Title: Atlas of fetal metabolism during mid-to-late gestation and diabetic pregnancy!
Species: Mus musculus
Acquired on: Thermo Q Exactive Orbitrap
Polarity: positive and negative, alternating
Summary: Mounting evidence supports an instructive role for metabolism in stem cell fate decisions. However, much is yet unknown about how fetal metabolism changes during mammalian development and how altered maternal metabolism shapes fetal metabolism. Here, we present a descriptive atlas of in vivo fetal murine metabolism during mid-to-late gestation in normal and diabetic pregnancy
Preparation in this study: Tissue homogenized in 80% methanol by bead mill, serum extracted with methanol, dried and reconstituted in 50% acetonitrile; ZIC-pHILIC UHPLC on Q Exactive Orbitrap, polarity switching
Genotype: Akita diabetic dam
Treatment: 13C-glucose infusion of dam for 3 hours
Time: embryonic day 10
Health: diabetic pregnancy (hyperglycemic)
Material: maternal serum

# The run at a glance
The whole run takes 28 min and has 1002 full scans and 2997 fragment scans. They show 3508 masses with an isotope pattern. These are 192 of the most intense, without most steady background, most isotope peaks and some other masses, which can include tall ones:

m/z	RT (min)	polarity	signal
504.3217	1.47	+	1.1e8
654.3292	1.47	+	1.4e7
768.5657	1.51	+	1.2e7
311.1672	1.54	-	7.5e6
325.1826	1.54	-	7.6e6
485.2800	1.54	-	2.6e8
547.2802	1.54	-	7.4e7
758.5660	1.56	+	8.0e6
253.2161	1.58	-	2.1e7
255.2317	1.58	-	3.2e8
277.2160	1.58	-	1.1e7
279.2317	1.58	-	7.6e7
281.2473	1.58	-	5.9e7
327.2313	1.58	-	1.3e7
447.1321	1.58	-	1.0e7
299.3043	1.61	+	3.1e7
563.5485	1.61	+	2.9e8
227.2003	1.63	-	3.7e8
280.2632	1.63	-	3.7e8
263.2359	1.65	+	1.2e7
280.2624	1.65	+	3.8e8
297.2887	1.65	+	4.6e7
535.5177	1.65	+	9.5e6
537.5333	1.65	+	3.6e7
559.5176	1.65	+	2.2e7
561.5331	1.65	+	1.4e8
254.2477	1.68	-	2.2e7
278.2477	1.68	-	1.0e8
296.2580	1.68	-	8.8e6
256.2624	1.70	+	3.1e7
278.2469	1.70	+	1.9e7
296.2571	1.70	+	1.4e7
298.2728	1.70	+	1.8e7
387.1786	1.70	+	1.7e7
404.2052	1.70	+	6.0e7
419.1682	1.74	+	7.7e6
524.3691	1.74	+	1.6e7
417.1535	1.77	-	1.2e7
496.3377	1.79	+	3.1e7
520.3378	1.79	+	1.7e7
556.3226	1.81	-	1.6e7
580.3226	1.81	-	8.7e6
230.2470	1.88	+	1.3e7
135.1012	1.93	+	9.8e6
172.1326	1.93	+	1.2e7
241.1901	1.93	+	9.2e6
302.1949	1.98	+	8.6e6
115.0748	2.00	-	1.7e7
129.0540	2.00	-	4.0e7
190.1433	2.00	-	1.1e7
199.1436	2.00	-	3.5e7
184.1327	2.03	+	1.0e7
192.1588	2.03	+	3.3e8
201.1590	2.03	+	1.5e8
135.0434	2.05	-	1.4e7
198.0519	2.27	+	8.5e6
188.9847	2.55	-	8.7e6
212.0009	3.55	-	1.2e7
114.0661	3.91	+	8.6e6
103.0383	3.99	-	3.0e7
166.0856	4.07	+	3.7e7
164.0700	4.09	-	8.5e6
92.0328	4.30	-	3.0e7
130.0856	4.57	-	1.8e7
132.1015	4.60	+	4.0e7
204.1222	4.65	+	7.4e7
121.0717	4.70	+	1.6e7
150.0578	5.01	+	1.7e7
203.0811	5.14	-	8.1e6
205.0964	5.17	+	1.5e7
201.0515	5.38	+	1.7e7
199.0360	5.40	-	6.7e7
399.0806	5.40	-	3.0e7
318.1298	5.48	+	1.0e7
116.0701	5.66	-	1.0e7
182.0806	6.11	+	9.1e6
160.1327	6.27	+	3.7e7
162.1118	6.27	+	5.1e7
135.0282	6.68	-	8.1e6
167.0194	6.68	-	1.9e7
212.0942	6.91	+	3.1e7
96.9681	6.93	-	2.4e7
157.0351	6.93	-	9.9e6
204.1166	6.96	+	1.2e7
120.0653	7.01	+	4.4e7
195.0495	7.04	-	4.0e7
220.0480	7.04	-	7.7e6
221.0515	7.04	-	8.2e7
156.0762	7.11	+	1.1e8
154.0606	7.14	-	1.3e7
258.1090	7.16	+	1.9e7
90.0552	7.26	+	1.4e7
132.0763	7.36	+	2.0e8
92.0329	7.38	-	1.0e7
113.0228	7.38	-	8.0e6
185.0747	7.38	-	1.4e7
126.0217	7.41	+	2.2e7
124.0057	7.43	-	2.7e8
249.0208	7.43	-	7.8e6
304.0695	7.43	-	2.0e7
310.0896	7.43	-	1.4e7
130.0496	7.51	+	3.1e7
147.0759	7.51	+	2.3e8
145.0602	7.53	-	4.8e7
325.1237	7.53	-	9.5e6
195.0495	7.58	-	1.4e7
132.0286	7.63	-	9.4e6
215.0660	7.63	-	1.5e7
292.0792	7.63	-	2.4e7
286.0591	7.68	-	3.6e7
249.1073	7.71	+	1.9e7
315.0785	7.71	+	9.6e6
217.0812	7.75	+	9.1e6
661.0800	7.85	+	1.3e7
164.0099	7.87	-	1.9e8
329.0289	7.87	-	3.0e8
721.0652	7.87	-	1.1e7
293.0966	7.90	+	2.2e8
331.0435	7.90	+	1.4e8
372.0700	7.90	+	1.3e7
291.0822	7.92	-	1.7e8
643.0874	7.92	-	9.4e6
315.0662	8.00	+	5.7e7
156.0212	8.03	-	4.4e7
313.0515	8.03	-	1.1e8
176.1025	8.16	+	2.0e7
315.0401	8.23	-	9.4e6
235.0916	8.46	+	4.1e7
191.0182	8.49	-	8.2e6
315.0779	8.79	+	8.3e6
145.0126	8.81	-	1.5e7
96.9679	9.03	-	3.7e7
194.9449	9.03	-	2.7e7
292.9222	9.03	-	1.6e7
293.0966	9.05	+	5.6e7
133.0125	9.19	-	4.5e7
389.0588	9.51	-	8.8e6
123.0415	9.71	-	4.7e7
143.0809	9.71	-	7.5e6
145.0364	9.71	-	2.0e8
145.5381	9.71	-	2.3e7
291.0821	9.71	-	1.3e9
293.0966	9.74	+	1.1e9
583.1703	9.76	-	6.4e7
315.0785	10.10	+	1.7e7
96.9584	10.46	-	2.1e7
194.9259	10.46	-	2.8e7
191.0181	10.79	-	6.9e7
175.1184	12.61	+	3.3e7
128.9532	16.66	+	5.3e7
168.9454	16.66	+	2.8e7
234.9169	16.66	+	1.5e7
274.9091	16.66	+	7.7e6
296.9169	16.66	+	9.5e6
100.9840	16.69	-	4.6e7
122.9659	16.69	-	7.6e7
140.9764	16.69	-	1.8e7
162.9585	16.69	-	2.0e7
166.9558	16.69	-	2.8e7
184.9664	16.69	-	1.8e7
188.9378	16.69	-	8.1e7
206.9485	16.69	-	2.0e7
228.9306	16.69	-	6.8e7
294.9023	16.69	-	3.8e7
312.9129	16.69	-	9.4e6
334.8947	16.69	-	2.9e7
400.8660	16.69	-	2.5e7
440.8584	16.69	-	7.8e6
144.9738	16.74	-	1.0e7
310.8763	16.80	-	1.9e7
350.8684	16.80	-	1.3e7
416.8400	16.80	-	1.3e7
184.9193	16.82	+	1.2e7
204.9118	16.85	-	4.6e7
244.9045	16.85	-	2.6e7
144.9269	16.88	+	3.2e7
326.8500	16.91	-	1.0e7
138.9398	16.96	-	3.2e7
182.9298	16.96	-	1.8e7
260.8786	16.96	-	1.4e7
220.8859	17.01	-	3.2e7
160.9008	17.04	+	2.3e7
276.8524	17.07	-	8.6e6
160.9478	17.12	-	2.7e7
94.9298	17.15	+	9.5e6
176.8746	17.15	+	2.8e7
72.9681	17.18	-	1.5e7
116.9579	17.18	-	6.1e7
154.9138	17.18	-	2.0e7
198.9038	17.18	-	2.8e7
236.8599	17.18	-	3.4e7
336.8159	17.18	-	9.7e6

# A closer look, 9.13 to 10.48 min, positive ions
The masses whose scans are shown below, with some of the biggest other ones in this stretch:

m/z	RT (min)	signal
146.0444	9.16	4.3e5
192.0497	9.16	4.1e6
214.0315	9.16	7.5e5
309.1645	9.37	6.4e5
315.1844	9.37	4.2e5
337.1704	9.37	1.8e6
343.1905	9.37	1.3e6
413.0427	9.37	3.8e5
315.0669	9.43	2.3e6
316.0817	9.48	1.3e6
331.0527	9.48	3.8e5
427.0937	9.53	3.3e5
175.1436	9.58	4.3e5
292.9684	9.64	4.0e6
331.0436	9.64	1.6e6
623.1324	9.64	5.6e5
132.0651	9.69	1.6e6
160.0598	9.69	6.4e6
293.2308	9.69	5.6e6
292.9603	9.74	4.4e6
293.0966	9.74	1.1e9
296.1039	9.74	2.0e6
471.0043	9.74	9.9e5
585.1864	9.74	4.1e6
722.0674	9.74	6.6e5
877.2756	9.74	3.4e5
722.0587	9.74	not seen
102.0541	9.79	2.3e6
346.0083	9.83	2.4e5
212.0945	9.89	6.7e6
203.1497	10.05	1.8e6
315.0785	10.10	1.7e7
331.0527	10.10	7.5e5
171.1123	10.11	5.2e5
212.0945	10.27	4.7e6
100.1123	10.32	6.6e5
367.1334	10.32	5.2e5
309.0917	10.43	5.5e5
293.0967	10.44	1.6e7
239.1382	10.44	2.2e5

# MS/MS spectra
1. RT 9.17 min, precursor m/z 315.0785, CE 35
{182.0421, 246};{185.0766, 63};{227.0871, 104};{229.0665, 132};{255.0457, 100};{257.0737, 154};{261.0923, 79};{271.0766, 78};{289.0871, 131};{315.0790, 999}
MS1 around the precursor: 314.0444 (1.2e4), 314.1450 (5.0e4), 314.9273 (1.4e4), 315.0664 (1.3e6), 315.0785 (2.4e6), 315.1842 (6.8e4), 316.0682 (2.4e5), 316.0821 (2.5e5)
Likely EDTA, O=C(O)CN(CCN(CC(=O)O)CC(=O)O)CC(=O)O (C10H16N2O8, [M+Na]+). Class: Carboxylic acids and derivatives.
Peaks: 182.0421 C6H9NNaO4+; 185.0766 C4H13N2O6+; 227.0871 C6H15N2O7+; 229.0665 C5H13N2O8+; 257.0737 C8H14N2NaO6+; 315.0790 precursor
Ranked candidates for C10H16N2O8 [M+Na]+: EDTA, O=C(O)CN(CCN(CC(=O)O)CC(=O)O)CC(=O)O: 86%; other: 14%

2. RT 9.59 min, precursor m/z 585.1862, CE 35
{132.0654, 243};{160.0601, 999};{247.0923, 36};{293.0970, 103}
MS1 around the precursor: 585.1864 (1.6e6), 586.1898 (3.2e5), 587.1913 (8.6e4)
Ion formula C20H33N4O16+; adduct and structure open. Class: Carboxylic acids and derivatives.
Peaks: 132.0654 C5H10NO3+; 160.0601 C6H10NO4+; 293.0970 C10H17N2O8+

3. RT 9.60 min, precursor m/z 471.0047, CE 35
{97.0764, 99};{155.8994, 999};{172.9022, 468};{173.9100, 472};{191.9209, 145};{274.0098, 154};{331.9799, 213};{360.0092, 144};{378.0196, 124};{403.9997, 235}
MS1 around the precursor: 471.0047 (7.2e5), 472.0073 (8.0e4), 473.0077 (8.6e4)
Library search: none. Formula: undetermined. Fragments with one fitting formula: 97.0764 C5H9N2+.

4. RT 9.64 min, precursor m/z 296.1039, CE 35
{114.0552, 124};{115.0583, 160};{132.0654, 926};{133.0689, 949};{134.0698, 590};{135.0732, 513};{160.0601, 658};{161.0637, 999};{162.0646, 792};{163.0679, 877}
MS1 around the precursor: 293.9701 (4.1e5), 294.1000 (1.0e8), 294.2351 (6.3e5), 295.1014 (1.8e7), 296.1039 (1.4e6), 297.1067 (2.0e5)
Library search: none. Formula: undetermined. Fragments with one fitting formula: 132.0654 C5H10NO3+, 114.0552 C5H8NO2+.

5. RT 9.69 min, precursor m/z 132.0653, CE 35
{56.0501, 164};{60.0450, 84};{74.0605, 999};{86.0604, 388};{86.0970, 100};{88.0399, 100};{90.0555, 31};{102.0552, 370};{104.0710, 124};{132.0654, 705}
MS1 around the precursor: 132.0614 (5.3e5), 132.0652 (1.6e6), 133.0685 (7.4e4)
Elutes with scan 2, which has this ion among its fragments, so it may be a piece broken off in the ion source. From this scan alone: Ion formula C5H10NO3+; adduct and structure open.
Peaks: 56.0501 C3H6N+; 60.0450 C2H6NO+; 74.0605 C3H8NO+; 86.0604 C4H8NO+; 88.0399 C3H6NO2+; 102.0552 C4H8NO2+; 104.0710 C4H10NO2+; 132.0654 precursor

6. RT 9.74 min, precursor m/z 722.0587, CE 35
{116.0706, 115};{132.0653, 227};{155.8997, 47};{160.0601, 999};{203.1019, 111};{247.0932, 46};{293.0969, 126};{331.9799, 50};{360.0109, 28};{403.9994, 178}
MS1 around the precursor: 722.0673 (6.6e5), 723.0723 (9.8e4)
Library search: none. Formula: undetermined. Fragments with one fitting formula: 132.0653 C5H10NO3+, 116.0706 C5H10NO2+.

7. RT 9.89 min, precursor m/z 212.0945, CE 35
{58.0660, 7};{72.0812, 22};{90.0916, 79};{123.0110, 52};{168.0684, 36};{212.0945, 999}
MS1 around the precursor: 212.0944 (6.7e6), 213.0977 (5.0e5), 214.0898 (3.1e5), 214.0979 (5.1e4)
Ion formula C7H18NO4S+; adduct and structure open. Class: Organic sulfonic acids and derivatives.
Peaks: 58.0660 C3H8N+; 72.0812 C4H10N+; 90.0916 C4H12NO+; 123.0110 C3H7O3S+; 168.0684 C5H14NO3S+; 212.0945 precursor

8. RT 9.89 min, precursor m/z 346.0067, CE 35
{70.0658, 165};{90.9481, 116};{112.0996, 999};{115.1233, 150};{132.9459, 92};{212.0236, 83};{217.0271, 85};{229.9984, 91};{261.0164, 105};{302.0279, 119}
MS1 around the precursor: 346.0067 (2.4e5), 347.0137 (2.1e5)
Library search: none. Formula: undetermined. Fragments with one fitting formula: 115.1233 C6H15N2+, 70.0658 C4H8N+.

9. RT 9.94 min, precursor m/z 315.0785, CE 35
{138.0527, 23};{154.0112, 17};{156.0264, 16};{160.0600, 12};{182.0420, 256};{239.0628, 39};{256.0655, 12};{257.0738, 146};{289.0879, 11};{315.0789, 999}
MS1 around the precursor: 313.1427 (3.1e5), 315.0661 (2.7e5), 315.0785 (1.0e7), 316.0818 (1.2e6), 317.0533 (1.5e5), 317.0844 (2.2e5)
EDTA, C10H16N2O8, [M+Na]+, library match (level 2). SMILES O=C(O)CN(CCN(CC(=O)O)CC(=O)O)CC(=O)O. Class: Organic acids and derivatives / Carboxylic acids and derivatives.
Peaks: 138.0527 C5H9NNaO2+; 154.0112 C4H5NNaO4+; 156.0264 C4H7NNaO4+; 182.0420 C6H9NNaO4+; 239.0628 C8H12N2NaO5+; 257.0738 C8H14N2NaO6+; 315.0789 precursor

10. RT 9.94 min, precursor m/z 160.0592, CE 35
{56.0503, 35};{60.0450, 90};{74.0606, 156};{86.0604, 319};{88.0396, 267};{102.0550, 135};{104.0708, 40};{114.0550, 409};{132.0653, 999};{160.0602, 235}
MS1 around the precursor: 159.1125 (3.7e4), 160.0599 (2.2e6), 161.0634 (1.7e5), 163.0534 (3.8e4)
This mass peaks at the same time as that of scan 2, whose fragments include this mass, so it may be a piece formed before the scan. Without that clue: Ion formula C6H10NO4+; adduct and structure open. Class: Carboxylic acids and derivatives.
Peaks: 60.0450 C2H6NO+; 74.0606 C3H8NO+; 86.0604 C4H8NO+; 88.0396 C3H6NO2+; 102.0550 C4H8NO2+; 104.0708 C4H10NO2+; 114.0550 C5H8NO2+; 132.0653 C5H10NO3+; 160.0602 precursor

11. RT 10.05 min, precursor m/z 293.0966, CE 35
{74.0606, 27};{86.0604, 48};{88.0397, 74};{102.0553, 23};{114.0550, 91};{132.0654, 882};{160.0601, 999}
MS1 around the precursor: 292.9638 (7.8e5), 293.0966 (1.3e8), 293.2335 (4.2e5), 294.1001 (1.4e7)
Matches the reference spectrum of EDTA. Formula C10H16N2O8, ion [M+H]+, structure O=C(O)CN(CCN(CC(=O)O)CC(=O)O)CC(=O)O. Compound class: Organic acids and derivatives / Carboxylic acids and derivatives.
Peaks: 74.0606 C3H8NO+; 86.0604 C4H8NO+; 88.0397 C3H6NO2+; 102.0553 C4H8NO2+; 114.0550 C5H8NO2+; 132.0654 C5H10NO3+; 160.0601 C6H10NO4+

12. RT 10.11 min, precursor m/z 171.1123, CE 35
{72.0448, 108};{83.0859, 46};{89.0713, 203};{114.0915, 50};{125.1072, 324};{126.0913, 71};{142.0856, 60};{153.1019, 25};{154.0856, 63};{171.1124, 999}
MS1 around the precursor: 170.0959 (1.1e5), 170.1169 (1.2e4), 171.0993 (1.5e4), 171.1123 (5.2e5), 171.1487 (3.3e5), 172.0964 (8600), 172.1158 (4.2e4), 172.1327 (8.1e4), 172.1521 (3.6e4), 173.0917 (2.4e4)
Ion formula C8H15N2O2+; adduct and structure open.
Peaks: 72.0448 C3H6NO+; 83.0859 C6H11+; 89.0713 C3H9N2O+; 114.0915 C6H12NO+; 125.1072 C7H13N2+; 126.0913 C7H12NO+; 142.0856 C7H12NO2+; 153.1019 C8H13N2O+; 154.0856 C8H12NO2+; 171.1124 precursor

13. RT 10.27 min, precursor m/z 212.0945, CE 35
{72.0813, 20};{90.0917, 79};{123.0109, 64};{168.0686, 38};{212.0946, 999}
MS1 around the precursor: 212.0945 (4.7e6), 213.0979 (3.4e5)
Ion formula C7H18NO4S+; adduct and structure open. Class: Organic sulfonic acids and derivatives.
Peaks: 72.0813 C4H10N+; 90.0917 C4H12NO+; 123.0109 C3H7O3S+; 168.0686 C5H14NO3S+; 212.0946 precursor

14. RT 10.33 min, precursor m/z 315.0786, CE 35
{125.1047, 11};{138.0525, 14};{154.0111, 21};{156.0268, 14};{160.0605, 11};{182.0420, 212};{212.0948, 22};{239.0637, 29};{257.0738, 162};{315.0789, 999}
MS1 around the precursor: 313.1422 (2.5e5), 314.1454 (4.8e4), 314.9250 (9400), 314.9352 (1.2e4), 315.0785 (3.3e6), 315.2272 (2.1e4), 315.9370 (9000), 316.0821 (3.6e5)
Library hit: EDTA; C10H16N2O8; [M+Na]+; O=C(O)CN(CCN(CC(=O)O)CC(=O)O)CC(=O)O. Compound class: Carboxylic acids and derivatives.
Peaks: 138.0525 C5H9NNaO2+; 154.0111 C4H5NNaO4+; 156.0268 C4H7NNaO4+; 182.0420 C6H9NNaO4+; 239.0637 C8H12N2NaO5+; 257.0738 C8H14N2NaO6+; 315.0789 precursor

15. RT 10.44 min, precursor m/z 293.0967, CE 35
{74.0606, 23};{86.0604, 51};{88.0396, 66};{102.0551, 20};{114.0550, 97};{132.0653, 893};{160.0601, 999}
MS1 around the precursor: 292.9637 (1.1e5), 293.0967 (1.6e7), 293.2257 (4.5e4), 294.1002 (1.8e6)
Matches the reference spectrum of EDTA. Formula C10H16N2O8, ion [M+H]+, structure O=C(O)CN(CCN(CC(=O)O)CC(=O)O)CC(=O)O. (Organic acids and derivatives / Carboxylic acids and derivatives).
Peaks: 74.0606 C3H8NO+; 86.0604 C4H8NO+; 88.0396 C3H6NO2+; 102.0551 C4H8NO2+; 114.0550 C5H8NO2+; 132.0653 C5H10NO3+; 160.0601 C6H10NO4+

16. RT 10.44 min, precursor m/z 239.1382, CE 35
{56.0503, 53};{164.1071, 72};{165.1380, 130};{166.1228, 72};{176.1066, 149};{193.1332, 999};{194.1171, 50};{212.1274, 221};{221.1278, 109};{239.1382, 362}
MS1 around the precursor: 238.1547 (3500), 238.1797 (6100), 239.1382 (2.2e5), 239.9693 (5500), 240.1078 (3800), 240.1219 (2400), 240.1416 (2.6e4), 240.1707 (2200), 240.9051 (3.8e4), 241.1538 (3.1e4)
Ion formula C12H19N2O3+; adduct and structure open. Class: Carboxylic acids and derivatives.
Peaks: 56.0503 C3H6N+; 164.1071 C10H14NO+; 165.1380 C10H17N2+; 166.1228 C10H16NO+; 176.1066 C11H14NO+; 193.1332 C11H17N2O+; 194.1171 C11H16NO2+; 212.1274 C11H18NO3+; 221.1278 C12H17N2O2+; 239.1382 precursor
Ranked candidates for C12H18N2O3 [M+H]+: O=C(O)C1C2CNCC(C2)C2CCCC(=O)N21: 4%; 2-amino-6-(2-formyl-5-methylpyrrol-1-yl)hexanoic acid, Cc1ccc(C=O)n1CCCCC(N)C(=O)O (in silico): 4%; O=C(O)C1CC2(CN1)CC1(CCCC1)NC2=O: 3%; other: 89%

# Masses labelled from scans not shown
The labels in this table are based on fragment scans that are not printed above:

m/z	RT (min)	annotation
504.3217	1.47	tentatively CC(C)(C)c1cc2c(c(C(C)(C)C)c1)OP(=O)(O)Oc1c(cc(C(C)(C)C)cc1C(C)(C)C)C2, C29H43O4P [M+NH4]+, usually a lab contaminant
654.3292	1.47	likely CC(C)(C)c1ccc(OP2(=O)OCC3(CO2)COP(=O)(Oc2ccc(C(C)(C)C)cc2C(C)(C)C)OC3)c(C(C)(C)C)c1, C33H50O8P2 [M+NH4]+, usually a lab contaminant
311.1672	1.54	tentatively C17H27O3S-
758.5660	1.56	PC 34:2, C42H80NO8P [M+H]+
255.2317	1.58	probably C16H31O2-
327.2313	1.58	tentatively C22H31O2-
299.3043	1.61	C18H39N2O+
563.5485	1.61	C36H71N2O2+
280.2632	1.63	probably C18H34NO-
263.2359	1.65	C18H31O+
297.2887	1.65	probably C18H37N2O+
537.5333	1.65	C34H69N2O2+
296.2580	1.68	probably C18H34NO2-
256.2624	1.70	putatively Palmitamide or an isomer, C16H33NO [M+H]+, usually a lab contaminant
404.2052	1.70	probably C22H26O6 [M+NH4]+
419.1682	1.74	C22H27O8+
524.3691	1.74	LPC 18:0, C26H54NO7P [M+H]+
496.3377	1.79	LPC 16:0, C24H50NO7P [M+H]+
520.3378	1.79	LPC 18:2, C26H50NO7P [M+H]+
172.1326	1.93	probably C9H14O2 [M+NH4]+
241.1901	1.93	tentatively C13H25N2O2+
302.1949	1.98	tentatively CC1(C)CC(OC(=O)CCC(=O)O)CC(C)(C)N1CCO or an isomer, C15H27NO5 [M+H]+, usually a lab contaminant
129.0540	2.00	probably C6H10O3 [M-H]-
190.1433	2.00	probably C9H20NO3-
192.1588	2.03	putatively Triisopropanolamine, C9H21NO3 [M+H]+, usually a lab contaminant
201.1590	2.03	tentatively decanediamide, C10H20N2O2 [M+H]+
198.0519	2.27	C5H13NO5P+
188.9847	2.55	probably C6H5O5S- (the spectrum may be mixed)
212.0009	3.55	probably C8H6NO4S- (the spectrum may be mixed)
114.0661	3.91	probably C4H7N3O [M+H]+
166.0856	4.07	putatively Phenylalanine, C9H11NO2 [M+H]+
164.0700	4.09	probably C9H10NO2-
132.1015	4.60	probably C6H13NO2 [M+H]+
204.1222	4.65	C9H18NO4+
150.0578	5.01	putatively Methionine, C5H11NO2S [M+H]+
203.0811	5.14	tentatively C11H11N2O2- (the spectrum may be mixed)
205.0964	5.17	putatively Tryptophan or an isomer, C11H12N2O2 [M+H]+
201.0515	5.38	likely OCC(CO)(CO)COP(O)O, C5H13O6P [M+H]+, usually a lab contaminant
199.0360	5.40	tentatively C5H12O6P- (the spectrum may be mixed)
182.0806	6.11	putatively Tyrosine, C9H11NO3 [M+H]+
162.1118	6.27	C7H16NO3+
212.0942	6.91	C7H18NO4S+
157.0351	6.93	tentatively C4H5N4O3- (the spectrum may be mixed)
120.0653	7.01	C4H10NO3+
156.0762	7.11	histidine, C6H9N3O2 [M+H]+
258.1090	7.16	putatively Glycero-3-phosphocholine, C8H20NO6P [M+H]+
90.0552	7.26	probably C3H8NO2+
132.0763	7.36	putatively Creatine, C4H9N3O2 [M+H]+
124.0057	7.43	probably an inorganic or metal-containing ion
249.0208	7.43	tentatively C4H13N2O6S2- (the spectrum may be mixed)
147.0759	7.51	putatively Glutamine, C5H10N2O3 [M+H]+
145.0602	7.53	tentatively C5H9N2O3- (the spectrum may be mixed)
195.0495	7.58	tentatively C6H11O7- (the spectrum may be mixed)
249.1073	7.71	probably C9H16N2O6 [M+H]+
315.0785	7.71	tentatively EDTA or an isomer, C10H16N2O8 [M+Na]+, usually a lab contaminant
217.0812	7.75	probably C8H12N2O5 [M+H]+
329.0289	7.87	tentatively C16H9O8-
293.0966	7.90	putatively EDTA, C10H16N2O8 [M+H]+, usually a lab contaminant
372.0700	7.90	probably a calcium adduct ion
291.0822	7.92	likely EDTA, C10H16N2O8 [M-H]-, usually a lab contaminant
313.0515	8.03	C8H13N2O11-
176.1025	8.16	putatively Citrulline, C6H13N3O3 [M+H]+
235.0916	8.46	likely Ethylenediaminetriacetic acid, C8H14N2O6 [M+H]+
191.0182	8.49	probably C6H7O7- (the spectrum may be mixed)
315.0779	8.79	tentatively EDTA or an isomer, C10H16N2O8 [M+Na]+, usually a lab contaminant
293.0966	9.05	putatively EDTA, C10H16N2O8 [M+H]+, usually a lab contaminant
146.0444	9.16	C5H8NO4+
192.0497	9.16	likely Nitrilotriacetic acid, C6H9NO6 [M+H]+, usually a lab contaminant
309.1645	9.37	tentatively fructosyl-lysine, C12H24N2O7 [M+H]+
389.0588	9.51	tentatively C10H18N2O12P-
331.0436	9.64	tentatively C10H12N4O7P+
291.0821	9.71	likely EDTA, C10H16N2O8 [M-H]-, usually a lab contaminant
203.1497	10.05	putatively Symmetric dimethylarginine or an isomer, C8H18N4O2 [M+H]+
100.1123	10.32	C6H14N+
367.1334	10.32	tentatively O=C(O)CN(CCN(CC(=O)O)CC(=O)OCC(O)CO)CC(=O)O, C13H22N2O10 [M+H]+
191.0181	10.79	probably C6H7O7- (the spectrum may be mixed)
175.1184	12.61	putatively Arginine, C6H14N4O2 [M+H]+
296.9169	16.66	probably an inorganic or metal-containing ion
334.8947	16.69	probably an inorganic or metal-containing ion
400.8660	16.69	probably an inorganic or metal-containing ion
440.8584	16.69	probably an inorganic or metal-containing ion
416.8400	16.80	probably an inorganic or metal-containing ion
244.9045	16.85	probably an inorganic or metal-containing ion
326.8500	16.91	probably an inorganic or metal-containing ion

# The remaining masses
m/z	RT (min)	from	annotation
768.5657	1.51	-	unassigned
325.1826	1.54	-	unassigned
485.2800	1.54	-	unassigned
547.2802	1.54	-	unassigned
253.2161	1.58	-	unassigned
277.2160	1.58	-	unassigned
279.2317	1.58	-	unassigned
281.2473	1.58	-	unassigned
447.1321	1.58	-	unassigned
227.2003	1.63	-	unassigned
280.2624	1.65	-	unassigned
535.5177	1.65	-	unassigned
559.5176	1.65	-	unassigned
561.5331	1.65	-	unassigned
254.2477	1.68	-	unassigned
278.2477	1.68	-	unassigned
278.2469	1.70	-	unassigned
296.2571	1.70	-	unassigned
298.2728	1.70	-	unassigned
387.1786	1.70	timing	probably [M+H]+ of the molecule that gives 404.2052 (C22H26O6)
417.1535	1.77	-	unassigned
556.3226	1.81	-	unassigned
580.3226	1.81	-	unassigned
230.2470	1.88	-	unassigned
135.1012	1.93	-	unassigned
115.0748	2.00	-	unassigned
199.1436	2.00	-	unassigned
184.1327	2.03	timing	probably [M+H-NH3]+ of the molecule that gives 201.1590 (tentatively decanediamide)
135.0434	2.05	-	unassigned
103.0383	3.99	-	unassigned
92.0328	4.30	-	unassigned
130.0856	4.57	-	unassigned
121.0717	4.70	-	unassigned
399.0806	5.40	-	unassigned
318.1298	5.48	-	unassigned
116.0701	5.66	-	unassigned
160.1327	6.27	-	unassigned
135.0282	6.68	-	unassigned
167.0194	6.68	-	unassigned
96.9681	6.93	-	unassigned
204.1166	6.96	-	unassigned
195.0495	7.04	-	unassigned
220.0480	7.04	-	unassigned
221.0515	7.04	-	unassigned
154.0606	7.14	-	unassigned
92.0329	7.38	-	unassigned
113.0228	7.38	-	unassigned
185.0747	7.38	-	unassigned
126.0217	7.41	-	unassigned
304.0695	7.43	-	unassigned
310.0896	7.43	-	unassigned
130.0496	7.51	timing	probably [M+H-NH3]+ of the molecule that gives 147.0759 (putatively Glutamine)
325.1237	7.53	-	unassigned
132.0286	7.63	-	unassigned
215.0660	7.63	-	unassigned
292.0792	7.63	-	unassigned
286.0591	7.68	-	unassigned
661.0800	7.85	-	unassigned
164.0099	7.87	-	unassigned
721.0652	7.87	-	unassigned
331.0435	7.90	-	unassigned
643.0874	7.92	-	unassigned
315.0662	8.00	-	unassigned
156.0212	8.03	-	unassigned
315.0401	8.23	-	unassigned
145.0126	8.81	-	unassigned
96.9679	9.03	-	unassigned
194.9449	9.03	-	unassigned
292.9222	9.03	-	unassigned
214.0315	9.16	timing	probably [M+Na]+ of the molecule that gives 192.0497 (likely Nitrilotriacetic acid), usually a lab contaminant
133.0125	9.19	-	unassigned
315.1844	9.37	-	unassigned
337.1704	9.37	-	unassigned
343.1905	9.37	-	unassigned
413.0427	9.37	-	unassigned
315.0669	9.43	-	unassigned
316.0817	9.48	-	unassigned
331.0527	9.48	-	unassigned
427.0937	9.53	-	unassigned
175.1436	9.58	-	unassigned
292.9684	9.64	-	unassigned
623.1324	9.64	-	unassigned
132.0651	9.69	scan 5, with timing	C5H10NO3+, probably an in-source fragment of the molecule that gives 293.0966 (putatively EDTA), usually a lab contaminant
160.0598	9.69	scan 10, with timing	C6H10NO4+, probably an in-source fragment of the molecule that gives 293.0966 (putatively EDTA), usually a lab contaminant
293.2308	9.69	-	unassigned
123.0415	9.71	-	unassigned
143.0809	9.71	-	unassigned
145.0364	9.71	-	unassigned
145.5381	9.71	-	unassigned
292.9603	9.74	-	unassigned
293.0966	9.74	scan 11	putatively EDTA, C10H16N2O8 [M+H]+, usually a lab contaminant
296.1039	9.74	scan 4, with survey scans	probably an isotope peak of 293.0966
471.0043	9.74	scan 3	unassigned
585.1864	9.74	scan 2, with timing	probably [2M+H]+ of the molecule that gives 293.0966 (putatively EDTA), usually a lab contaminant
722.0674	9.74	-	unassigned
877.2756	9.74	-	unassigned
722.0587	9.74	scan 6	unassigned
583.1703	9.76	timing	probably [2M-H]- of the molecule that gives 291.0821 (likely EDTA), usually a lab contaminant
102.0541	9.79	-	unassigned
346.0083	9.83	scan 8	unassigned
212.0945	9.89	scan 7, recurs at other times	C7H18NO4S+ (perhaps background, or a peak's tail)
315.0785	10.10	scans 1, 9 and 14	likely EDTA, C10H16N2O8 [M+Na]+, usually a lab contaminant
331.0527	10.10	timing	probably [M+K]+ of the molecule that gives 315.0785 (likely EDTA), usually a lab contaminant
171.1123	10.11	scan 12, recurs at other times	C8H15N2O2+ (perhaps background, or a peak's tail)
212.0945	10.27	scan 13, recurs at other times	C7H18NO4S+ (perhaps background, or a peak's tail)
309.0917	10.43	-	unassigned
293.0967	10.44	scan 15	putatively EDTA, C10H16N2O8 [M+H]+, usually a lab contaminant
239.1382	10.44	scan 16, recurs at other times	C12H19N2O3+ (perhaps background, or a peak's tail)
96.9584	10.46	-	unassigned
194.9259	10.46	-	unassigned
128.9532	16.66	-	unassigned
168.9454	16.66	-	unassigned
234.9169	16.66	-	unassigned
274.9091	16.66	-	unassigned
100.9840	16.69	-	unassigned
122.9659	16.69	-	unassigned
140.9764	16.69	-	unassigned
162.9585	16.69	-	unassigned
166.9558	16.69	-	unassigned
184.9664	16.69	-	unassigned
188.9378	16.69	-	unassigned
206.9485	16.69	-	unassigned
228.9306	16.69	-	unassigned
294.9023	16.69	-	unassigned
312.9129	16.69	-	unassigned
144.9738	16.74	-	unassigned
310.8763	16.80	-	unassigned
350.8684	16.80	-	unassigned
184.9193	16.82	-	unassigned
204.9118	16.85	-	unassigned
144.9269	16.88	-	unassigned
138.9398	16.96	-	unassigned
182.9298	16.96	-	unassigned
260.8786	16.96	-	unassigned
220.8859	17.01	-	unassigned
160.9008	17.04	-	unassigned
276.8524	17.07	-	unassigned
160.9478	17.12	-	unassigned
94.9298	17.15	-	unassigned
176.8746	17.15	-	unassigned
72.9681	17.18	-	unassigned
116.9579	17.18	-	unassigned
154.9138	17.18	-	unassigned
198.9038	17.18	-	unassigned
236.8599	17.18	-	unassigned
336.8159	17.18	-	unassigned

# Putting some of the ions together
- At 1.70 min, 2 masses probably come from one molecule, C22H26O6: 404.2052 [M+NH4]+ and 387.1786 [M+H]+.
- At 2.03 min, 2 masses probably come from one molecule, tentatively decanediamide (C10H20N2O2): 201.1590 [M+H]+ and 184.1327 [M+H-NH3]+.
- At 7.51 min, 2 masses probably come from one molecule, putatively Glutamine (C5H10N2O3): 147.0759 [M+H]+ and 130.0496 [M+H-NH3]+.
- At 9.16 min, 2 masses probably come from one molecule, likely Nitrilotriacetic acid (C6H9NO6), usually a lab contaminant: 192.0497 [M+H]+ and 214.0315 [M+Na]+.
- At 9.71 min, 2 masses probably come from one molecule, likely EDTA (C10H16N2O8), usually a lab contaminant: 291.0821 [M-H]- and 583.1703 [2M-H]-.
- At 9.74 min, 4 masses probably come from one molecule, putatively EDTA (C10H16N2O8), usually a lab contaminant: 293.0966 [M+H]+, 585.1864 [2M+H]+, 132.0651 fragment and 160.0598 fragment.
- At 10.10 min, 2 masses probably come from one molecule, likely EDTA (C10H16N2O8), usually a lab contaminant: 315.0785 [M+Na]+ and 331.0527 [M+K]+.